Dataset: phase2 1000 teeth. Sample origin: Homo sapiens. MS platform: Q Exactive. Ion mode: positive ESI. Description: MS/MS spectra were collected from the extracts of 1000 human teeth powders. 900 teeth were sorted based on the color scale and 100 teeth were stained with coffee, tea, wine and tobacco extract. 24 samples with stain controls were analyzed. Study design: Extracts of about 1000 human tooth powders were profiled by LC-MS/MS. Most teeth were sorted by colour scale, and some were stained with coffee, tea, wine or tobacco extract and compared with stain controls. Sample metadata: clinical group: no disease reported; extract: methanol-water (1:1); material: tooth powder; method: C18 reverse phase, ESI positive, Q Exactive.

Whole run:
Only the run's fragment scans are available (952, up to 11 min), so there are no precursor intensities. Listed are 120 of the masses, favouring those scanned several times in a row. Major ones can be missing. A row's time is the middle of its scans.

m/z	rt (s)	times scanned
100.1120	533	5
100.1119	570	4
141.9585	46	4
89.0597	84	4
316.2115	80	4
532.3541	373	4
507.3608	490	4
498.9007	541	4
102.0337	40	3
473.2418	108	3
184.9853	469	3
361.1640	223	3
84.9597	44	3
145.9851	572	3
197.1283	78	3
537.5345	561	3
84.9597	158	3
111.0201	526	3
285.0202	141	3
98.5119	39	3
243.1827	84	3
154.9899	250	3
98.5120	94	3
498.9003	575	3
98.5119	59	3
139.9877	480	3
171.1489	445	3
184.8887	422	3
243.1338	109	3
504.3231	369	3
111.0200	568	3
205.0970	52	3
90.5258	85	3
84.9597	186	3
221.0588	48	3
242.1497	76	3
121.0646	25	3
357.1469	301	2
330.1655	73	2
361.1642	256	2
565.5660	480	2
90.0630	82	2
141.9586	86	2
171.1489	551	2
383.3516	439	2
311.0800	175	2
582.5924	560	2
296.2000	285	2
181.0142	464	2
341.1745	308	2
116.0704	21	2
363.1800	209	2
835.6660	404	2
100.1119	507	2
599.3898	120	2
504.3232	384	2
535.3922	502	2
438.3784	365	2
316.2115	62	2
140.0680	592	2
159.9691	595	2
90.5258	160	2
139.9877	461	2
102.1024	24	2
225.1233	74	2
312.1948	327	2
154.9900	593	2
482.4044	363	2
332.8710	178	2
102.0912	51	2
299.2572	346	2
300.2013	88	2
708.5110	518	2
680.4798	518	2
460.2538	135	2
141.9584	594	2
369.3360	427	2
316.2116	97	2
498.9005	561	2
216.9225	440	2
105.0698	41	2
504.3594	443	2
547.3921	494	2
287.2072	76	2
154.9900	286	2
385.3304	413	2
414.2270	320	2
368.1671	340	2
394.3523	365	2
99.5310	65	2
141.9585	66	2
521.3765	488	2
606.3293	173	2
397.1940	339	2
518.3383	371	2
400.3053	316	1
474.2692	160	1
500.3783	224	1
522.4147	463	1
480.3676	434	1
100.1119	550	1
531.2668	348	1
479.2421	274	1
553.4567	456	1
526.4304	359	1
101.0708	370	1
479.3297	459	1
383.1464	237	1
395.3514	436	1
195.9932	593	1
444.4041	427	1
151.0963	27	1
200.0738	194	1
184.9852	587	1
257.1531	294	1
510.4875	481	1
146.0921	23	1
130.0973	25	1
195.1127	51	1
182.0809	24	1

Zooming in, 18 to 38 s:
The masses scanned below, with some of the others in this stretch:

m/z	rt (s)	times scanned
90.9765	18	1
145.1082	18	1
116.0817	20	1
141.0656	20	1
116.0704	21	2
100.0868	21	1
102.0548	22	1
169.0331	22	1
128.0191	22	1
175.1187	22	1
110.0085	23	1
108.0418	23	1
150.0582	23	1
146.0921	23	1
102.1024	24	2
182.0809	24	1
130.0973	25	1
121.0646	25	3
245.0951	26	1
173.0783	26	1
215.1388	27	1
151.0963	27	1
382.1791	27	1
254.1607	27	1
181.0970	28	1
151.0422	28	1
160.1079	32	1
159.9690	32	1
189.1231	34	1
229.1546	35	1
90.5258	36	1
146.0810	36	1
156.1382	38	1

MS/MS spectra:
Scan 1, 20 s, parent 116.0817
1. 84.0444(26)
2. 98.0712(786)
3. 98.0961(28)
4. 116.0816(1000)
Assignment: Likely formula C4H9N3O ([M+H]+, ion C4H10N3O+).
Peak assignments:
  116.0816: C4H10N3O+ (precursor)
  98.0712: C4H8N3+ (loss of H2O)

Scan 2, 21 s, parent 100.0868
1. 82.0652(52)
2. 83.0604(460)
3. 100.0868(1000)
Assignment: Likely formula C4H9N3 ([M+H]+, ion C4H10N3+).
Peak assignments:
  100.0868: C4H10N3+ (precursor)
  83.0604: C4H7N2+ (loss of NH3)

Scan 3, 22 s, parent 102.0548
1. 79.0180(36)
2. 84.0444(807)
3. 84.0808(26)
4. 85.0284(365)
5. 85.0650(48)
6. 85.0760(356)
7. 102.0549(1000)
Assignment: Composition C4H8NO2+; not identified further. Possibly formed in the source.
Peak assignments:
  102.0549: C4H8NO2+ (precursor)
  85.0284: C4H5O2+ (loss of NH3)
  84.0444: C4H6NO+ (loss of H2O)

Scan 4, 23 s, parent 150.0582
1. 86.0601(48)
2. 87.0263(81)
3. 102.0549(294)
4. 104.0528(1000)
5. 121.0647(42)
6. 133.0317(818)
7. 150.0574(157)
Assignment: C5H11NO2S, seen as [M+H]+; assigned to Methionine, CSCCC(N)C(=O)O.
Chance of each structure for C5H11NO2S [M+H]+:
  Methionine, CSCCC(N)C(=O)O (90%)
  none of these (10%)
Peak assignments:
  150.0574: C5H12NO2S+ (precursor)
  133.0317: C5H9O2S+ (loss of NH3)
  104.0528: C4H10NS+ (loss of CH2O2)
  102.0549: C4H8NO2+ (loss of CH4S)
  87.0263: C4H7S+ (loss of CH5NO2)
  86.0601: C4H8NO+ (loss of CH4OS)

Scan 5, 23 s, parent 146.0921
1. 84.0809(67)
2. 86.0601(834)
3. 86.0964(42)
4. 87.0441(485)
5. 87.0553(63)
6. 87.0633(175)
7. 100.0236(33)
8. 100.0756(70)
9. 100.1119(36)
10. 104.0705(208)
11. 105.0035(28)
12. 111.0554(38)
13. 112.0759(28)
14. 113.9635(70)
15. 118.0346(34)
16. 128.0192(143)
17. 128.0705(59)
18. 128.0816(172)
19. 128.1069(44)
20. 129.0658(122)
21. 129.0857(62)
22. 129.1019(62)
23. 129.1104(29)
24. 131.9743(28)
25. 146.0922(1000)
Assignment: Likely formula C5H11N3O2 ([M+H]+, ion C5H12N3O2+).
Chance of each structure for C5H11N3O2 [M+H]+:
  4-guanidinobutanoic acid, NC(N)=NCCCC(=O)O (49%)
  4-(hydrazinylmethylideneamino)butanoic acid, NN=CNCCCC(=O)O (8%)
  none of these (43%)
Peak assignments:
  146.0922: C5H12N3O2+ (precursor)
  129.0658: C5H9N2O2+ (loss of NH3)
  128.0816: C5H10N3O+ (loss of H2O)
  111.0554: C5H7N2O+ (loss of H2O + NH3)
  104.0705: C4H10NO2+ (loss of CH2N2)
  87.0553: C3H7N2O+ (loss of C2H5NO)
  87.0441: C4H7O2+ (loss of CH5N3)
  86.0601: C4H8NO+ (loss of CH4N2O)

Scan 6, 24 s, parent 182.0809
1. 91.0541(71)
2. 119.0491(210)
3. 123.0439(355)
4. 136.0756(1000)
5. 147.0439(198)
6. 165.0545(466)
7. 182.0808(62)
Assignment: Tyrosine, C9H11NO3, [M+H]+, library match (level 2). SMILES NC(Cc1ccc(O)cc1)C(=O)O.
Peak assignments:
  182.0808: C9H12NO3+ (precursor)
  165.0545: C9H9O3+ (loss of NH3)
  147.0439: C9H7O2+ (loss of H2O + NH3)
  136.0756: C8H10NO+ (loss of CH2O2)
  123.0439: C7H7O2+ (loss of C2H5NO)
  119.0491: C8H7O+ (loss of CH5NO2)
  91.0541: C7H7+ (loss of C2H5NO3)

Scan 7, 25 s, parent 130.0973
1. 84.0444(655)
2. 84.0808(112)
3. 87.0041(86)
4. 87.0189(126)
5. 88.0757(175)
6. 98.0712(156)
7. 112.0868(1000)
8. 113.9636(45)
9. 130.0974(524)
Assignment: Composition C5H12N3O+; not identified further. Possibly formed in the source.
Peak assignments:
  130.0974: C5H12N3O+ (precursor)
  112.0868: C5H10N3+ (loss of H2O)
  98.0712: C4H8N3+ (loss of CH4O)
  88.0757: C4H10NO+ (loss of CH2N2)
  84.0444: C4H6NO+ (loss of CH6N2)

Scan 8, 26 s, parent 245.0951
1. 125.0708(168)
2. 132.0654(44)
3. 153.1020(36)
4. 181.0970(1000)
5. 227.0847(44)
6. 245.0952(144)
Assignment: Composition C10H17N2O3S+; not identified further. Class: Carboxylic acids and derivatives.
Peak assignments:
  245.0952: C10H17N2O3S+ (precursor)
  227.0847: C10H15N2O2S+ (loss of H2O)
  181.0970: C9H13N2O2+ (loss of CH4OS)
  132.0654: C5H10NO3+ (loss of C5H7NS)
  125.0708: C6H9N2O+ (loss of C4H8O2S)

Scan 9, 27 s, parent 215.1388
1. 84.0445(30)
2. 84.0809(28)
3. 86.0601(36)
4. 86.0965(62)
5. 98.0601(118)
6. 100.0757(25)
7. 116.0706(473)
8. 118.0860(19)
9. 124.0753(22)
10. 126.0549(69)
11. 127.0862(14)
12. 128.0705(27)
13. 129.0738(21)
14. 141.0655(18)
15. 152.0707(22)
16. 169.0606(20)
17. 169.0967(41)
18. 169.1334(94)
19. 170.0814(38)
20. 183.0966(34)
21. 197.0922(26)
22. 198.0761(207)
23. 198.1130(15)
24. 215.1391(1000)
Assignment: Likely formula C10H18N2O3 ([M+H]+, ion C10H19N2O3+).
Peak assignments:
  215.1391: C10H19N2O3+ (precursor)
  170.0814: C8H12NO3+ (loss of C2H7N)
  169.1334: C9H17N2O+ (loss of CH2O2)
  169.0967: C8H13N2O2+ (loss of C2H6O)
  152.0707: C8H10NO2+
  128.0705: C6H10NO2+ (loss of C4H9NO)
  126.0549: C6H8NO2+ (loss of C4H11NO)
  124.0753: C7H10NO+ (loss of C3H9NO2)
  116.0706: C5H10NO2+ (loss of C5H9NO)
  100.0757: C5H10NO+ (loss of C5H9NO2)
  98.0601: C5H8NO+ (loss of C5H11NO2)
  86.0965: C5H12N+ (loss of C5H7NO3)
  86.0601: C4H8NO+ (loss of C6H11NO2)
  84.0809: C5H10N+ (loss of C5H9NO3)
  84.0445: C4H6NO+ (loss of C6H13NO2)

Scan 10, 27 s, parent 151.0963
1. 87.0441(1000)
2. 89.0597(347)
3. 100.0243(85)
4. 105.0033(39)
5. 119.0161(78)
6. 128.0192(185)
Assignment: Composition C6H15O4+; not identified further.
Peak assignments:
  89.0597: C4H9O2+ (loss of C2H6O2)
  87.0441: C4H7O2+

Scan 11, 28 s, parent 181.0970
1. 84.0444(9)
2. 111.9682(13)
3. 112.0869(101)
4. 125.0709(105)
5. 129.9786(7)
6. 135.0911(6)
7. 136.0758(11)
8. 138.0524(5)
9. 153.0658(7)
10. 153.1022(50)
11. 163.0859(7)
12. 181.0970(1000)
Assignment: Composition C9H13N2O2+; not identified further.
Peak assignments:
  181.0970: C9H13N2O2+ (precursor)
  163.0859: C9H11N2O+ (loss of H2O)
  153.1022: C8H13N2O+ (loss of CO)
  153.0658: C7H9N2O2+ (loss of C2H4)
  136.0758: C8H10NO+ (loss of CH3NO)
  135.0911: C8H11N2+ (loss of CH2O2)
  125.0709: C6H9N2O+ (loss of C3H4O)
  84.0444: C4H6NO+ (loss of C5H7NO)

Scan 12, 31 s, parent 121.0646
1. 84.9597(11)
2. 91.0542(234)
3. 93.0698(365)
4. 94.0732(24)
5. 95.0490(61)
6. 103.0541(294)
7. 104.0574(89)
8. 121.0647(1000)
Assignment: Composition C8H9O+; not identified further.
Peak assignments:
  121.0647: C8H9O+ (precursor)
  103.0541: C8H7+ (loss of H2O)
  95.0490: C6H7O+ (loss of C2H2)
  93.0698: C7H9+ (loss of CO)
  91.0542: C7H7+ (loss of CH2O)

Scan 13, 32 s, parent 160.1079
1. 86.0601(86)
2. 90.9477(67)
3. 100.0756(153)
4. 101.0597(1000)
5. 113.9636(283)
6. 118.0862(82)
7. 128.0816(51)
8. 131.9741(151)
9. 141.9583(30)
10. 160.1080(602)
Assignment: Likely formula C6H13N3O2 ([M+H]+, ion C6H14N3O2+). Class: Carboxylic acids and derivatives.
Chance of each structure for C6H13N3O2 [M+H]+:
  Guanidinobutyric acid methyl ester, COC(=O)CCCNC(=N)N (38%)
  delta-guanidinovaleric acid, N=C(N)NCCCCC(=O)O (7%)
  none of these (55%)
Peak assignments:
  160.1080: C6H14N3O2+ (precursor)
  128.0816: C5H10N3O+ (loss of CH4O)
  118.0862: C5H12NO2+ (loss of CH2N2)
  101.0597: C5H9O2+ (loss of CH5N3)
  100.0756: C5H10NO+ (loss of CH4N2O)
  86.0601: C4H8NO+ (loss of C2H6N2O)

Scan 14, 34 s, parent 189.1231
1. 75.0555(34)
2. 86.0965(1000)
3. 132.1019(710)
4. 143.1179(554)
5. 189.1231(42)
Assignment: Likely formula C8H16N2O3 ([M+H]+, ion C8H17N2O3+). Class: Carboxylic acids and derivatives.
Chance of each structure for C8H16N2O3 [M+H]+:
  Gly-Ile, CCC(C)C(NC(=O)CN)C(=O)O (16%)
  Gly-Leu, CC(C)CC(NC(=O)CN)C(=O)O (12%)
  none of these (72%)
Peak assignments:
  189.1231: C8H17N2O3+ (precursor)
  143.1179: C7H15N2O+ (loss of CH2O2)
  132.1019: C6H14NO2+ (loss of C2H3NO)
  86.0965: C5H12N+ (loss of C3H5NO3)

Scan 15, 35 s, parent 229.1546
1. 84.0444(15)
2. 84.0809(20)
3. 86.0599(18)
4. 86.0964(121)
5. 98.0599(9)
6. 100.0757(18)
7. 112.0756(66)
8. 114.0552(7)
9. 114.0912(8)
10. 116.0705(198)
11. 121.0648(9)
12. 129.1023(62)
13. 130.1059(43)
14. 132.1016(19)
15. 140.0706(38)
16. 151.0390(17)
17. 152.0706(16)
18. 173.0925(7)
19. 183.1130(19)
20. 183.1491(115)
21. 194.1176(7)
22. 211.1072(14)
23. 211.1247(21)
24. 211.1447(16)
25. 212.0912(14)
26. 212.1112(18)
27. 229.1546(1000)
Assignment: Likely formula C11H20N2O3 ([M+H]+, ion C11H21N2O3+). Class: Carboxylic acids and derivatives.
Chance of each structure for C11H20N2O3 [M+H]+:
  Leucylproline, CC(C)CC(N)C(=O)N1CCCC1C(=O)O (5%)
  Pro-ile, CCC(C)C(NC(=O)C1CCCN1)C(=O)O (4%)
  H-Ile-Pro-OH, CCC(C)C(N)C(=O)N1CCCC1C(=O)O (4%)
  none of these (87%)
Peak assignments:
  229.1546: C11H21N2O3+ (precursor)
  211.1447: C11H19N2O2+ (loss of H2O)
  183.1491: C10H19N2O+ (loss of CH2O2)
  183.1130: C9H15N2O2+ (loss of C2H6O)
  152.0706: C8H10NO2+
  140.0706: C7H10NO2+ (loss of C4H11NO)
  132.1016: C6H14NO2+ (loss of C5H7NO)
  129.1023: C6H13N2O+ (loss of C5H8O2)
  121.0648: C8H9O+
  116.0705: C5H10NO2+ (loss of C6H11NO)
  112.0756: C6H10NO+ (loss of C5H11NO2)
  100.0757: C5H10NO+ (loss of C6H11NO2)
  98.0599: C5H8NO+ (loss of C6H13NO2)
  86.0964: C5H12N+ (loss of C6H9NO3)
  86.0599: C4H8NO+ (loss of C7H13NO2)
  84.0809: C5H10N+ (loss of C6H11NO3)
  84.0444: C4H6NO+ (loss of C7H15NO2)

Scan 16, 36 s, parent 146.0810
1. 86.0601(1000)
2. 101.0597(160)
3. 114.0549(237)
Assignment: Likely formula C6H11NO3 ([M+H]+, ion C6H12NO3+).
Peak assignments:
  114.0549: C5H8NO2+ (loss of CH4O)
  101.0597: C5H9O2+ (loss of CH3NO)
  86.0601: C4H8NO+ (loss of C2H4O2)

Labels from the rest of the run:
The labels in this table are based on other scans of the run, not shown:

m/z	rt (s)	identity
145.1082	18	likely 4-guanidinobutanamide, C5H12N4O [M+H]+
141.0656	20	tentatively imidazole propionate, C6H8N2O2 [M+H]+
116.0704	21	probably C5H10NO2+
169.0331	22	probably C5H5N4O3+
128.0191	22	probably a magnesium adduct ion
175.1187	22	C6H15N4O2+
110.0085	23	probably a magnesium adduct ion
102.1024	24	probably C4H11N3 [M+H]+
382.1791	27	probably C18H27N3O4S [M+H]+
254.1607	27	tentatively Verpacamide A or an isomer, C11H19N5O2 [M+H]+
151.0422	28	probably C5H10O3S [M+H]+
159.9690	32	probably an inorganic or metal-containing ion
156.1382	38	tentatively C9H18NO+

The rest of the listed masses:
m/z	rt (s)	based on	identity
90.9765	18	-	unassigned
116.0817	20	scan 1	probably C4H9N3O [M+H]+
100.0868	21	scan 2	probably C4H9N3 [M+H]+
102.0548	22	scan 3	C4H8NO2+
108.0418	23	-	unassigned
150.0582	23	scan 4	Methionine, C5H11NO2S [M+H]+
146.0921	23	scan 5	probably C5H11N3O2 [M+H]+
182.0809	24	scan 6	putatively Tyrosine, C9H11NO3 [M+H]+
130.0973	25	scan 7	C5H12N3O+
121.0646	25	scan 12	C8H9O+
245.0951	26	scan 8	C10H17N2O3S+
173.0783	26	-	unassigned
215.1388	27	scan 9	probably C10H18N2O3 [M+H]+
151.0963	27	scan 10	C6H15O4+
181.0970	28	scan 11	C9H13N2O2+
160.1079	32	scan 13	probably C6H13N3O2 [M+H]+
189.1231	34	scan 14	probably C8H16N2O3 [M+H]+
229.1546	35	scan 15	probably C11H20N2O3 [M+H]+
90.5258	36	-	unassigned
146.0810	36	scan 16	probably C6H11NO3 [M+H]+